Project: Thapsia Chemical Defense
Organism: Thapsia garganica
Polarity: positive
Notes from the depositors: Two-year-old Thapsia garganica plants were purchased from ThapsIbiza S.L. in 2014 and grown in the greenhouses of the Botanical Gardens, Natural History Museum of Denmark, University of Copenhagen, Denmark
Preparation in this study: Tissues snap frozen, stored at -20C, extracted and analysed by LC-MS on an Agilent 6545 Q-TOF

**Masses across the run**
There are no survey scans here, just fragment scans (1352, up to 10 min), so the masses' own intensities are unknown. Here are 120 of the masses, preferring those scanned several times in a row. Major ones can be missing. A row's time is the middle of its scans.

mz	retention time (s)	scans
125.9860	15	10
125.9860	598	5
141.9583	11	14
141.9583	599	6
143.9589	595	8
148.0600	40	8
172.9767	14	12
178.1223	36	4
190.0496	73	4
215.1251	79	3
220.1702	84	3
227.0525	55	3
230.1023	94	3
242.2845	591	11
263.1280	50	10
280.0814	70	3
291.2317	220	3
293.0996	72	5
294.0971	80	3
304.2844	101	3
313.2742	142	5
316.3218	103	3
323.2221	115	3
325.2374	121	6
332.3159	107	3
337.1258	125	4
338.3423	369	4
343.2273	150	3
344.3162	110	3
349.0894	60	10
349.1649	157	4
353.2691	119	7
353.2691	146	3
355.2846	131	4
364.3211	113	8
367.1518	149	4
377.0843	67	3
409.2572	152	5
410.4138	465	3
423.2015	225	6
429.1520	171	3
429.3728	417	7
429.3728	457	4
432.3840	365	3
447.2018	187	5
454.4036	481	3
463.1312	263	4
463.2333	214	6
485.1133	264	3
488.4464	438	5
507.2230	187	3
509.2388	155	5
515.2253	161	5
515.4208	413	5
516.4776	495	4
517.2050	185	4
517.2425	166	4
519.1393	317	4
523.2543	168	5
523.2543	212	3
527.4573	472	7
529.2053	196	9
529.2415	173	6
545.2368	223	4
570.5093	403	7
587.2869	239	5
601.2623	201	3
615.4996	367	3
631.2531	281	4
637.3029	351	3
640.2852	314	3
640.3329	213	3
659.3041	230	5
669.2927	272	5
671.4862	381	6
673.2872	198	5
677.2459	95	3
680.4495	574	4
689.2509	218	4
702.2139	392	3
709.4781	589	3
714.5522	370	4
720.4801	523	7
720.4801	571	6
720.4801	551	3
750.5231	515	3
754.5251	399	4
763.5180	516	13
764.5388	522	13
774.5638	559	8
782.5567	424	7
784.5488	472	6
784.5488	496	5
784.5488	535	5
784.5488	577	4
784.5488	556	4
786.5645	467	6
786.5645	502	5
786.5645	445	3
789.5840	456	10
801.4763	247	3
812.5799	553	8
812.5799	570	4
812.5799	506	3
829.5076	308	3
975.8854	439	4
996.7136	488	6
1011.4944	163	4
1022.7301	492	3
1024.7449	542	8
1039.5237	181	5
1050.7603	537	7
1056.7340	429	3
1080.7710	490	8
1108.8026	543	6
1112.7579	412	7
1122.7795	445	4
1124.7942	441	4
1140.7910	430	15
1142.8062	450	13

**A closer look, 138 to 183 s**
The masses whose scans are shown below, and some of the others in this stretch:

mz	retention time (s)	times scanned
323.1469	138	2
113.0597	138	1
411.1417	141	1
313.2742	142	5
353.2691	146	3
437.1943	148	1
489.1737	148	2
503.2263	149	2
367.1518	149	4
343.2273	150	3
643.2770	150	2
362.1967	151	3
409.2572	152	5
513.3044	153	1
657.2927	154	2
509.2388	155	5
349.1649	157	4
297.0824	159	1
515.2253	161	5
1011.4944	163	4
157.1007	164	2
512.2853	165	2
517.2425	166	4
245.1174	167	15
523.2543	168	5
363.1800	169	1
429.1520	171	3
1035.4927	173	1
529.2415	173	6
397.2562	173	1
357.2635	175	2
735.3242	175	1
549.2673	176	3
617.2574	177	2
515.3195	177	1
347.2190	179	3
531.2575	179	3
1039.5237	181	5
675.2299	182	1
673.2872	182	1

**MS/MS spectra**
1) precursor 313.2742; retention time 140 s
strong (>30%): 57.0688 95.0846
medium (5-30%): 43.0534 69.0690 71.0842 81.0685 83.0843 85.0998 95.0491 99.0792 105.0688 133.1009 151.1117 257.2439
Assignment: Likely formula C19H36O3 ([M+H]+, ion C19H37O3+).
Peak formulas, by exact mass: 43.0534: C3H7+; 57.0688: C4H9+; 69.0690: C5H9+; 71.0842: C5H11+; 81.0685: C6H9+; 83.0843: C6H11+; 85.0998: C6H13+; 95.0491: C6H7O+; 95.0846: C7H11+; 99.0792: C6H11O+; 105.0688: C8H9+; 133.1009: C10H13+; 151.1117: C10H15O+
Candidates for C19H36O3 [M+H]+, with the chance of each: Glycidyl Palmitate, CCCCCCCCCCCCCCCC(=O)OCC1CO1, p=0.05; 3-oxopropyl hexadecanoate, CCCCCCCCCCCCCCCC(=O)OCCC=O, p=0.04; oxiran-2-ylmethyl 2-hexyldecanoate, CCCCCCCCC(CCCCCC)C(=O)OCC1CO1, p=0.03; none of these, p=0.88

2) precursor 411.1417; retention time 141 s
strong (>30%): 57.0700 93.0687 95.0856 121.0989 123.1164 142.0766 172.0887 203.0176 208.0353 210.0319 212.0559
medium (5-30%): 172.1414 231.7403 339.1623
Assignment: Tentative composition C21H24NaO7+. A better scan would help confirm this.
Peak formulas, by exact mass: 57.0700: C4H9+; 93.0687: C7H9+; 95.0856: C7H11+; 123.1164: C9H15+; 142.0766: C11H10+•; 172.0887: C12H12O+•; 203.0176: C7H7O7+; 208.0353: C10H8O5+•

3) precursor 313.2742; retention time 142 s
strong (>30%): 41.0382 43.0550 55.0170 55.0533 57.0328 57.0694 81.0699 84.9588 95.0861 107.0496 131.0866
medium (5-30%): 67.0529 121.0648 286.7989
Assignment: Likely formula C19H36O3 ([M+H]+, ion C19H37O3+).
Peak formulas, by exact mass: 41.0382: C3H5+; 43.0550: C3H7+; 55.0170: C3H3O+; 55.0533: C4H7+; 57.0328: C3H5O+; 57.0694: C4H9+; 67.0529: C5H7+; 81.0699: C6H9+; 95.0861: C7H11+; 107.0496: C7H7O+; 121.0648: C8H9O+

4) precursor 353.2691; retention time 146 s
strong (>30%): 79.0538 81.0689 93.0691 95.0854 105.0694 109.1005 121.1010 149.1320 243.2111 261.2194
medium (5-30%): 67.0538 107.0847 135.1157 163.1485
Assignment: A weak lead: MG 18:3, C21H36O4, [M+H]+.
Peak formulas, by exact mass: 67.0538: C5H7+; 79.0538: C6H7+; 81.0689: C6H9+; 93.0691: C7H9+; 95.0854: C7H11+; 105.0694: C8H9+; 107.0847: C8H11+; 109.1005: C8H13+; 121.1010: C9H13+; 135.1157: C10H15+; 149.1320: C11H17+; 163.1485: C12H19+; 243.2111: C18H27+; 261.2194: C18H29O+ (loss of C3H8O3)

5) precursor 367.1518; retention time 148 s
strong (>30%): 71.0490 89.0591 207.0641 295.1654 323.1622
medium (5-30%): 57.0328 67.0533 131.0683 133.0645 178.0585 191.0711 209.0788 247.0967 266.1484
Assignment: Tentative composition C20H24NaO5+. A better scan would help confirm this.
Peak formulas, by exact mass: 57.0328: C3H5O+; 67.0533: C5H7+; 71.0490: C4H7O+; 133.0645: C9H9O+; 207.0641: C11H11O4+; 247.0967: C14H15O4+; 266.1484: C15H22O4+•; 295.1654: C18H24NaO2+ (loss of C2O3); 323.1622: C19H24NaO3+ (loss of CO2)

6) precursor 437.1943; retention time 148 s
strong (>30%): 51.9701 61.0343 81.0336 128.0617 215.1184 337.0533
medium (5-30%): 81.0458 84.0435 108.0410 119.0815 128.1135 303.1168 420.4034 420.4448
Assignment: Tentative composition C24H30NaO6+. A better scan would help confirm this. Some main peaks are unassigned, so the spectrum may be mixed.

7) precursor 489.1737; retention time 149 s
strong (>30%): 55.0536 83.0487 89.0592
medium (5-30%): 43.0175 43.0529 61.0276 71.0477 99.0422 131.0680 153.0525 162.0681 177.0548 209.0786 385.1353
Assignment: Likely formula C23H30O10 ([M+Na]+, ion C23H30NaO10+). A better scan would help confirm this.
Peak formulas, by exact mass: 43.0175: C2H3O+; 43.0529: C3H7+; 55.0536: C4H7+; 61.0276: C2H5O2+; 71.0477: C4H7O+; 83.0487: C5H7O+; 89.0592: C4H9O2+; 99.0422: C3H8NaO2+; 153.0525: C6H10NaO3+; 162.0681: C10H10O2+•; 177.0548: C10H9O3+
Candidates for C23H30O10 [M+Na]+, with the chance of each: CC=C(C)C(=O)OC(c1cc(OC)c2c(c1)OCO2)C(C)OC(=O)C(C)(O)C(C)OC(C)=O, p=0.38; none of these, p=0.62

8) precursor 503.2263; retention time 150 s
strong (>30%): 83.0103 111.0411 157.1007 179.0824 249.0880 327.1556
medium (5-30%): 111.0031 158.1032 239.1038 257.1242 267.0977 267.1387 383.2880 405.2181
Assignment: Tentative composition C25H36NaO9+. This ion alone may not settle the call.
Peak formulas, by exact mass: 83.0103: C2H4NaO2+; 111.0411: C4H8NaO2+; 157.1007: C12H13+; 239.1038: C14H16NaO2+; 249.0880: C15H14NaO2+; 267.0977: C15H16NaO3+; 267.1387: C18H19O2+

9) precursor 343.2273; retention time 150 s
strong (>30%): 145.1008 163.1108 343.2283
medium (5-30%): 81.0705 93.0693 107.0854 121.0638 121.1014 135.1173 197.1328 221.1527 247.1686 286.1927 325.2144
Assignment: The ion is C22H31O3+.
Peak formulas, by exact mass: 81.0705: C6H9+; 93.0693: C7H9+; 107.0854: C8H11+; 121.0638: C8H9O+; 121.1014: C9H13+; 135.1173: C10H15+; 145.1008: C11H13+; 163.1108: C11H15O+; 197.1328: C15H17+; 221.1527: C14H21O2+; 247.1686: C16H23O2+ (loss of C6H8O); 286.1927: C19H26O2+•; 325.2144: C22H29O2+ (loss of H2O); 343.2283: C22H31O3+ precursor

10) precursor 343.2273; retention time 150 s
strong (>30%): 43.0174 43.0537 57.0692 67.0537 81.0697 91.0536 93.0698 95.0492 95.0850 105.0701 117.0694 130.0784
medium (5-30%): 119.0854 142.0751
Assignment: The ion is C22H31O3+.
Peak formulas, by exact mass: 43.0174: C2H3O+; 43.0537: C3H7+; 57.0692: C4H9+; 67.0537: C5H7+; 81.0697: C6H9+; 91.0536: C7H7+; 93.0698: C7H9+; 95.0492: C6H7O+; 95.0850: C7H11+; 105.0701: C8H9+; 117.0694: C9H9+; 119.0854: C9H11+; 130.0784: C10H10+•

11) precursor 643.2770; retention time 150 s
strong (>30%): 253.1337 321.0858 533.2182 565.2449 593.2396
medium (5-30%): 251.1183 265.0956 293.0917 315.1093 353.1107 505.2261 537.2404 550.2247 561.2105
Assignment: Likely formula C35H38N4O8 ([M+H]+, ion C35H39N4O8+).
Peak formulas, by exact mass: 251.1183: C16H15N2O+; 253.1337: C16H17N2O+; 265.0956: C16H13N2O2+; 293.0917: C17H13N2O3+; 321.0858: C18H13N2O4+; 353.1107: C19H17N2O5+; 505.2261: C24H33N4O8+; 537.2404: C33H33N2O5+; 550.2247: C30H34N2O8+•; 561.2105: C33H29N4O5+; 565.2449: C33H33N4O5+ (loss of C2H6O3); 593.2396: C34H33N4O6+

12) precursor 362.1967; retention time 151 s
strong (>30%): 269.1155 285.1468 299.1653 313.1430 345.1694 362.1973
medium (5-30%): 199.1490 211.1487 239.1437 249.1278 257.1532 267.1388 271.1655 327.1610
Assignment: Reads as calcium adduct ion (CaC16H34O6+).

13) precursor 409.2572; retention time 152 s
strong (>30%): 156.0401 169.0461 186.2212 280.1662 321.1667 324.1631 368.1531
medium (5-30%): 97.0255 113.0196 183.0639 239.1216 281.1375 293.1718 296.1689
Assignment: No annotation.

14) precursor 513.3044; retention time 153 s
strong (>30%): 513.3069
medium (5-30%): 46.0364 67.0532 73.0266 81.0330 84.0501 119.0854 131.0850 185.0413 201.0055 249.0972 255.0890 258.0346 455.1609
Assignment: Small ions: 131.0850 C10H11+, 119.0854 C9H11+.

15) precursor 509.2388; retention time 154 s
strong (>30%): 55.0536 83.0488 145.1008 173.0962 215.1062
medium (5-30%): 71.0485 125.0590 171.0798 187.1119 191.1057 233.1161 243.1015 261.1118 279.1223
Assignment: C26H36O10, [M+H]+: Nortrilobolide or an isomer (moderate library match). CC=C(C)C(=O)OC1CC2C(=C1C)C1OC(=O)C(C)(O)C1(O)C(OC(=O)CCC)CC2(C)OC(C)=O.
Peak formulas, by exact mass: 83.0488: C5H7O+; 125.0590: C7H9O2+; 145.1008: C11H13+; 171.0798: C12H11O+; 173.0962: C12H13O+; 187.1119: C13H15O+; 191.1057: C12H15O2+; 215.1062: C14H15O2+; 233.1161: C14H17O3+; 243.1015: C15H15O3+; 261.1118: C15H17O4+; 279.1223: C15H19O5+

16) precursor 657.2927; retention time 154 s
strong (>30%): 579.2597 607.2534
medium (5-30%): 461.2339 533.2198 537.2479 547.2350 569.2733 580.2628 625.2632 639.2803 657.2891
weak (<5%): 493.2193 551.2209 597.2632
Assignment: Tentative composition C36H41N4O8+.
Peak formulas, by exact mass: 547.2350: C33H31N4O4+; 569.2733: C33H37N4O5+ (loss of C3H4O3); 579.2597: C34H35N4O5+ (loss of C2H6O3); 607.2534: C35H35N4O6+; 625.2632: C35H37N4O7+ (loss of CH4O); 639.2803: C36H39N4O7+ (loss of H2O); 657.2891: C36H41N4O8+ precursor
Candidates for C36H40N4O8 [M+H]+, with the chance of each: Cc1c2[nH]c(c1CCC(=O)O)C=c1[nH]c(c(CCC(=O)O)c1C)=Cc1[nH]c(c(CCC(=O)O)c1C)C=c1[nH]c(c(CCC(=O)O)c1C)=C2, p=0.21; C=CC1=C(C)C(=CC2=NC(=C3c4[nH]c(C(O)c5[nH]c(C=O)c(C)c5CC)c(C)c4C(=O)C3C(=O)OC)C(CCC(=O)OC)C2C)NC1=O (in silico), p=0.03; C=CC1=C(C)C(=CC2=NC(=C3c4[nH]c(Cc5[nH]c(C=O)c(C=O)c5CC)c(C)c4C(O)C3C(=O)OC)C(CCC(=O)OC)C2C)NC1=O (in silico), p=0.03; none of these, p=0.73

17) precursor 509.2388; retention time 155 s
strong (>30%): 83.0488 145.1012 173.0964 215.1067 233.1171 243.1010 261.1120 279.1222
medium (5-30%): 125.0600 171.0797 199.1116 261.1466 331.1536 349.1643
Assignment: Tentatively Nortrilobolide, CC=C(C)C(=O)OC1CC2C(=C1C)C1OC(=O)C(C)(O)C1(O)C(OC(=O)CCC)CC2(C)OC(C)=O (C26H36O10, [M+H]+).
Peak formulas, by exact mass: 83.0488: C5H7O+; 125.0600: C7H9O2+; 145.1012: C11H13+; 171.0797: C12H11O+; 173.0964: C12H13O+; 199.1116: C14H15O+; 215.1067: C14H15O2+; 233.1171: C14H17O3+; 243.1010: C15H15O3+; 261.1120: C15H17O4+; 261.1466: C16H21O3+; 279.1222: C15H19O5+; 331.1536: C19H23O5+; 349.1643: C19H25O6+
Candidates for C26H36O10 [M+H]+, with the chance of each: Nortrilobolide, CC=C(C)C(=O)OC1CC2C(=C1C)C1OC(=O)C(C)(O)C1(O)C(OC(=O)CCC)CC2(C)OC(C)=O, p=0.54; none of these, p=0.46

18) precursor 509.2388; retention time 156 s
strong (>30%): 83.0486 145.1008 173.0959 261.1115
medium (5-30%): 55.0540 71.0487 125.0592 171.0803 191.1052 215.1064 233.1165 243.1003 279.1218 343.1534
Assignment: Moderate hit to Nortrilobolide, CC=C(C)C(=O)OC1CC2C(=C1C)C1OC(=O)C(C)(O)C1(O)C(OC(=O)CCC)CC2(C)OC(C)=O; C26H36O10 as [M+H]+. The formula is firmer than the structure.
Peak formulas, by exact mass: 83.0486: C5H7O+; 125.0592: C7H9O2+; 145.1008: C11H13+; 171.0803: C12H11O+; 173.0959: C12H13O+; 191.1052: C12H15O2+; 215.1064: C14H15O2+; 233.1165: C14H17O3+; 243.1003: C15H15O3+; 261.1115: C15H17O4+; 279.1218: C15H19O5+; 343.1534: C20H23O5+

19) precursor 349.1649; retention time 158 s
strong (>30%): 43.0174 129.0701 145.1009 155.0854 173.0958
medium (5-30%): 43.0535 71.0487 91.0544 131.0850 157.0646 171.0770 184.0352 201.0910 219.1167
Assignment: The ion is C19H25O6+. A better scan would help confirm this.
Peak formulas, by exact mass: 43.0174: C2H3O+; 43.0535: C3H7+; 71.0487: C4H7O+; 91.0544: C7H7+; 129.0701: C10H9+; 131.0850: C10H11+; 145.1009: C11H13+; 155.0854: C12H11+; 157.0646: C11H9O+; 173.0958: C12H13O+; 184.0352: C8H8O5+•; 201.0910: C13H13O2+; 219.1167: C17H15+

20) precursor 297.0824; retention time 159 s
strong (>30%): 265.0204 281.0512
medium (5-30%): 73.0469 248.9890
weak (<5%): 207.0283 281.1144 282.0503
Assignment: Likely siloxane background ion.

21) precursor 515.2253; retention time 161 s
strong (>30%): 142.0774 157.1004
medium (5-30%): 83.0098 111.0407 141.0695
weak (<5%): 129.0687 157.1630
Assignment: Likely formula C26H36O9 ([M+Na]+, ion C26H36NaO9+). This ion alone may not settle the call.
Peak formulas, by exact mass: 83.0098: C2H4NaO2+; 111.0407: C4H8NaO2+; 141.0695: C11H9+; 142.0774: C11H10+•; 157.1004: C12H13+

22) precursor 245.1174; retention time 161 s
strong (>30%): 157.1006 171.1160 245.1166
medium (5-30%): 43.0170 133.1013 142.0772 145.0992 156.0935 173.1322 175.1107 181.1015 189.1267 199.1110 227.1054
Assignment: The ion is C15H17O3+.
Peak formulas, by exact mass: 43.0170: C2H3O+; 133.1013: C10H13+; 156.0935: C12H12+•; 157.1006: C12H13+ (loss of C3H4O3); 171.1160: C13H15+ (loss of C2H2O3); 173.1322: C13H17+ (loss of C2O3); 175.1107: C12H15O+ (loss of C3H2O2); 181.1015: C14H13+ (loss of CH2O2 + H2O); 189.1267: C13H17O+ (loss of C2O2); 199.1110: C14H15O+ (loss of CH2O2); 227.1054: C15H15O2+ (loss of H2O); 245.1166: C15H17O3+ precursor

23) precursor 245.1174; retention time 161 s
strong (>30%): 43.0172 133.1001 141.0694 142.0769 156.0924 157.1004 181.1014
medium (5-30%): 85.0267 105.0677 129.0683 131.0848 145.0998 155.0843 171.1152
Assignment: The ion is C15H17O3+.
Peak formulas, by exact mass: 43.0172: C2H3O+; 129.0683: C10H9+; 131.0848: C10H11+; 133.1001: C10H13+; 141.0694: C11H9+; 142.0769: C11H10+•; 145.0998: C11H13+; 155.0843: C12H11+ (loss of C3H6O3); 156.0924: C12H12+•; 157.1004: C12H13+ (loss of C3H4O3); 171.1152: C13H15+ (loss of C2H2O3); 181.1014: C14H13+ (loss of CH2O2 + H2O)

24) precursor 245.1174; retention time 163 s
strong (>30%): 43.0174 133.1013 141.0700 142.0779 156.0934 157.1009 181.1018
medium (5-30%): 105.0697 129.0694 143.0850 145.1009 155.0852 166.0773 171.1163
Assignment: The ion is C15H17O3+.
Peak formulas, by exact mass: 43.0174: C2H3O+; 105.0697: C8H9+; 129.0694: C10H9+; 133.1013: C10H13+; 141.0700: C11H9+; 142.0779: C11H10+•; 143.0850: C11H11+; 145.1009: C11H13+; 155.0852: C12H11+ (loss of C3H6O3); 156.0934: C12H12+•; 157.1009: C12H13+ (loss of C3H4O3); 166.0773: C13H10+•; 171.1163: C13H15+ (loss of C2H2O3); 181.1018: C14H13+ (loss of CH2O2 + H2O)

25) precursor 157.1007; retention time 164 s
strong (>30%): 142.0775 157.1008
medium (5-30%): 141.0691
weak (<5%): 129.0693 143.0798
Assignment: The ion is C12H13+.
Peak formulas, by exact mass: 129.0693: C10H9+ (loss of C2H4); 141.0691: C11H9+ (loss of CH4); 142.0775: C11H10+•; 157.1008: C12H13+ precursor

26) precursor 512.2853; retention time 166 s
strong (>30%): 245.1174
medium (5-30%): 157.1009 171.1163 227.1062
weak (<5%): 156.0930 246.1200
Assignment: Likely formula C26H38O9 ([M+NH4]+, ion C26H42NO9+). Class: Prenol lipids.
Peak formulas, by exact mass: 157.1009: C12H13+; 171.1163: C13H15+; 227.1062: C15H15O2+; 245.1174: C15H17O3+

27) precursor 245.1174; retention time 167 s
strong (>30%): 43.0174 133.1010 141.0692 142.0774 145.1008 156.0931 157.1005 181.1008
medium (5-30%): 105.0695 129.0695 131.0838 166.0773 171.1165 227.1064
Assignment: The ion is C15H17O3+.
Peak formulas, by exact mass: 43.0174: C2H3O+; 105.0695: C8H9+; 129.0695: C10H9+; 131.0838: C10H11+; 133.1010: C10H13+; 141.0692: C11H9+; 142.0774: C11H10+•; 145.1008: C11H13+; 156.0931: C12H12+•; 157.1005: C12H13+ (loss of C3H4O3); 166.0773: C13H10+•; 171.1165: C13H15+ (loss of C2H2O3); 181.1008: C14H13+ (loss of CH2O2 + H2O); 227.1064: C15H15O2+ (loss of H2O)

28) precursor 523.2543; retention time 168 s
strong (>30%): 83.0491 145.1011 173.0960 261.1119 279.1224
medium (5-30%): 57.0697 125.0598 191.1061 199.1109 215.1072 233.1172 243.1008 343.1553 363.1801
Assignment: Likely formula C27H38O10 ([M+H]+, ion C27H39O10+).
Peak formulas, by exact mass: 57.0697: C4H9+; 83.0491: C5H7O+; 125.0598: C7H9O2+; 145.1011: C11H13+; 173.0960: C12H13O+; 191.1061: C12H15O2+; 199.1109: C14H15O+; 215.1072: C14H15O2+; 233.1172: C14H17O3+; 243.1008: C15H15O3+; 261.1119: C15H17O4+; 279.1224: C15H19O5+; 343.1553: C20H23O5+; 363.1801: C20H27O6+
Candidates for C27H38O10 [M+H]+, with the chance of each: Trilobolide, CC=C(C)C(=O)OC1CC2C(=C1C)C1OC(=O)C(C)(O)C1(O)C(OC(=O)C(C)CC)CC2(C)OC(C)=O, p=0.26; none of these, p=0.74

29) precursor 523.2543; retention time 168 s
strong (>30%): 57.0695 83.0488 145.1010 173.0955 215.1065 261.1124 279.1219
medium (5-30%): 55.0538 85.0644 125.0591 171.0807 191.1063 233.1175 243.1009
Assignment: Likely formula C27H38O10 ([M+H]+, ion C27H39O10+).
Peak formulas, by exact mass: 55.0538: C4H7+; 57.0695: C4H9+; 83.0488: C5H7O+; 85.0644: C5H9O+; 125.0591: C7H9O2+; 145.1010: C11H13+; 171.0807: C12H11O+; 173.0955: C12H13O+; 191.1063: C12H15O2+; 215.1065: C14H15O2+; 233.1175: C14H17O3+; 243.1009: C15H15O3+; 261.1124: C15H17O4+; 279.1219: C15H19O5+
Candidates for C27H38O10 [M+H]+, with the chance of each: Trilobolide, CC=C(C)C(=O)OC1CC2C(=C1C)C1OC(=O)C(C)(O)C1(O)C(OC(=O)C(C)CC)CC2(C)OC(C)=O, p=0.26; none of these, p=0.74

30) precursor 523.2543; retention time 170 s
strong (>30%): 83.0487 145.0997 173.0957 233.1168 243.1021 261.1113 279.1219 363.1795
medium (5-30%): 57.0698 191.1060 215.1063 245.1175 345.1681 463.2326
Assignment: Likely formula C27H38O10 ([M+H]+, ion C27H39O10+).
Peak formulas, by exact mass: 57.0698: C4H9+; 83.0487: C5H7O+; 145.0997: C11H13+; 173.0957: C12H13O+; 191.1060: C12H15O2+; 215.1063: C14H15O2+; 233.1168: C14H17O3+; 243.1021: C15H15O3+; 245.1175: C15H17O3+; 261.1113: C15H17O4+; 279.1219: C15H19O5+; 345.1681: C20H25O5+; 363.1795: C20H27O6+; 463.2326: C25H35O8+ (loss of C2H4O2)
Candidates for C27H38O10 [M+H]+, with the chance of each: Trilobolide, CC=C(C)C(=O)OC1CC2C(=C1C)C1OC(=O)C(C)(O)C1(O)C(OC(=O)C(C)CC)CC2(C)OC(C)=O, p=0.26; none of these, p=0.74

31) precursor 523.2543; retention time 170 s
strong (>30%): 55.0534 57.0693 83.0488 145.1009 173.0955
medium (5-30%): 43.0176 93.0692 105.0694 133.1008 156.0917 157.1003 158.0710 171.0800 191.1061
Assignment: Likely formula C27H38O10 ([M+H]+, ion C27H39O10+).
Peak formulas, by exact mass: 43.0176: C2H3O+; 55.0534: C4H7+; 57.0693: C4H9+; 83.0488: C5H7O+; 93.0692: C7H9+; 105.0694: C8H9+; 133.1008: C10H13+; 145.1009: C11H13+; 156.0917: C12H12+•; 157.1003: C12H13+; 158.0710: C11H10O+•; 171.0800: C12H11O+; 173.0955: C12H13O+; 191.1061: C12H15O2+
Candidates for C27H38O10 [M+H]+, with the chance of each: Trilobolide, CC=C(C)C(=O)OC1CC2C(=C1C)C1OC(=O)C(C)(O)C1(O)C(OC(=O)C(C)CC)CC2(C)OC(C)=O, p=0.20; C=C(C)C1(O)C(OC(=O)C(C)CC)CC2C(OC(C)=O)C(OC(=O)C=C(C)C)C(O)C3C(=O)OC1C23C, p=0.03; none of these, p=0.77

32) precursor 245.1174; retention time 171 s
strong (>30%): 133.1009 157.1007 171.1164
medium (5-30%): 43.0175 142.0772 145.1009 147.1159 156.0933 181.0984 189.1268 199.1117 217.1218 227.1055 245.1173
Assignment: The ion is C15H17O3+.
Peak formulas, by exact mass: 43.0175: C2H3O+; 133.1009: C10H13+; 142.0772: C11H10+•; 145.1009: C11H13+; 147.1159: C11H15+ (loss of C4H2O3); 156.0933: C12H12+•; 157.1007: C12H13+ (loss of C3H4O3); 171.1164: C13H15+ (loss of C2H2O3); 189.1268: C13H17O+ (loss of C2O2); 199.1117: C14H15O+ (loss of CH2O2); 217.1218: C14H17O2+ (loss of CO); 227.1055: C15H15O2+ (loss of H2O); 245.1173: C15H17O3+ precursor

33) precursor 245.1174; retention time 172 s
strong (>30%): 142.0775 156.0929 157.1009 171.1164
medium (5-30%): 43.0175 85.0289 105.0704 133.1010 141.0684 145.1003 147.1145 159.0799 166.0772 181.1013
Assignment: The ion is C15H17O3+.
Peak formulas, by exact mass: 43.0175: C2H3O+; 85.0289: C4H5O2+; 105.0704: C8H9+; 133.1010: C10H13+; 141.0684: C11H9+; 142.0775: C11H10+•; 145.1003: C11H13+; 156.0929: C12H12+•; 157.1009: C12H13+ (loss of C3H4O3); 159.0799: C11H11O+ (loss of C4H6O2); 166.0772: C13H10+•; 171.1164: C13H15+ (loss of C2H2O3); 181.1013: C14H13+ (loss of CH2O2 + H2O)

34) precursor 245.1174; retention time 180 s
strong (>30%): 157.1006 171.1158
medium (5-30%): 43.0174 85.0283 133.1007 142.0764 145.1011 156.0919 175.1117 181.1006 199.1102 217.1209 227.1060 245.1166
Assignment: The ion is C15H17O3+.
Peak formulas, by exact mass: 43.0174: C2H3O+; 85.0283: C4H5O2+; 133.1007: C10H13+; 142.0764: C11H10+•; 145.1011: C11H13+; 156.0919: C12H12+•; 157.1006: C12H13+ (loss of C3H4O3); 171.1158: C13H15+ (loss of C2H2O3); 175.1117: C12H15O+ (loss of C3H2O2); 181.1006: C14H13+ (loss of CH2O2 + H2O); 199.1102: C14H15O+ (loss of CH2O2); 217.1209: C14H17O2+ (loss of CO); 227.1060: C15H15O2+ (loss of H2O); 245.1166: C15H17O3+ precursor

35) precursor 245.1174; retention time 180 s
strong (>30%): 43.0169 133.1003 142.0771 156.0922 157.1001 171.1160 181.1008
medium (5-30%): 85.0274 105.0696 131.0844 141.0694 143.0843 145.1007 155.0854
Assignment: The ion is C15H17O3+.
Peak formulas, by exact mass: 43.0169: C2H3O+; 85.0274: C4H5O2+; 105.0696: C8H9+; 131.0844: C10H11+; 133.1003: C10H13+; 141.0694: C11H9+; 142.0771: C11H10+•; 143.0843: C11H11+; 145.1007: C11H13+; 155.0854: C12H11+ (loss of C3H6O3); 156.0922: C12H12+•; 157.1001: C12H13+ (loss of C3H4O3); 171.1160: C13H15+ (loss of C2H2O3); 181.1008: C14H13+ (loss of CH2O2 + H2O)

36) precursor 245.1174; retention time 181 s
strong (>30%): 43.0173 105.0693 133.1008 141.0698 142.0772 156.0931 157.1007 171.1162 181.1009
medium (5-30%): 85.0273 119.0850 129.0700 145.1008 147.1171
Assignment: The ion is C15H17O3+.
Peak formulas, by exact mass: 43.0173: C2H3O+; 85.0273: C4H5O2+; 105.0693: C8H9+; 119.0850: C9H11+; 129.0700: C10H9+; 133.1008: C10H13+; 141.0698: C11H9+; 142.0772: C11H10+•; 145.1008: C11H13+; 147.1171: C11H15+ (loss of C4H2O3); 156.0931: C12H12+•; 157.1007: C12H13+ (loss of C3H4O3); 171.1162: C13H15+ (loss of C2H2O3); 181.1009: C14H13+ (loss of CH2O2 + H2O)

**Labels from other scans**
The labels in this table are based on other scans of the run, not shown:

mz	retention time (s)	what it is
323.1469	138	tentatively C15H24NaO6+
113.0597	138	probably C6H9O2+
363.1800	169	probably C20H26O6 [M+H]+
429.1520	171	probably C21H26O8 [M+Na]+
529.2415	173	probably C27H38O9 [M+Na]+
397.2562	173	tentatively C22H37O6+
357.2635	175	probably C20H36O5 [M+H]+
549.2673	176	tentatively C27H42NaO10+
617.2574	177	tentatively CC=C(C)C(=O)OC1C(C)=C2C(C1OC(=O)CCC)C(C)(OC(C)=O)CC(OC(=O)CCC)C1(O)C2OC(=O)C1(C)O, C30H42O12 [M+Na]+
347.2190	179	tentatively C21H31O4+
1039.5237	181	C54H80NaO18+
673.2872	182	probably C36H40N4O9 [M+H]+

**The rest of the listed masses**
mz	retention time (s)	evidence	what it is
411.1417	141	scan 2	tentatively C21H24NaO7+
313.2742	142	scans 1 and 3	probably C19H36O3 [M+H]+
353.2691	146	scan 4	tentatively MG 18:3, C21H36O4 [M+H]+
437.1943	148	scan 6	tentatively C24H30NaO6+ (the spectrum may be mixed)
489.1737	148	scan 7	probably C23H30O10 [M+Na]+
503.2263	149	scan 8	tentatively C25H36NaO9+
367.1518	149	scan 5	tentatively C20H24NaO5+
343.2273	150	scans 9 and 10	C22H31O3+
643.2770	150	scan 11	probably C35H38N4O8 [M+H]+
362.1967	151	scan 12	probably a calcium adduct ion
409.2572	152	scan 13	unassigned
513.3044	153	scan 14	unassigned
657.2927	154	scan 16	tentatively C36H41N4O8+
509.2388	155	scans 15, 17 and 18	tentatively Nortrilobolide or an isomer, C26H36O10 [M+H]+
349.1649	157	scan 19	probably C19H25O6+
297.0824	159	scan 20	probably a siloxane background ion
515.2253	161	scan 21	probably C26H36O9 [M+Na]+
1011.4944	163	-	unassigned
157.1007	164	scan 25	C12H13+
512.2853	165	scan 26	probably C26H38O9 [M+NH4]+
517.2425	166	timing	probably [M+Na]+ of the molecule that gives 512.2853 (C26H38O9)
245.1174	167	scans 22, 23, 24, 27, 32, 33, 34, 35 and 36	C15H17O3+
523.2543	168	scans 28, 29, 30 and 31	probably C27H38O10 [M+H]+
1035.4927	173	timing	probably [2M+Na]+ of the molecule that gives 529.2415 (C27H38O9)
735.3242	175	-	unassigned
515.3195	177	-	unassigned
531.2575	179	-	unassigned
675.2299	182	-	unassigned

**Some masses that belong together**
- At 165 s, 2 masses probably come from one molecule, C26H38O9: 512.2853 [M+NH4]+ and 517.2425 [M+Na]+.
- At 173 s, 2 masses probably come from one molecule, C27H38O9: 529.2415 [M+Na]+ and 1035.4927 [2M+Na]+.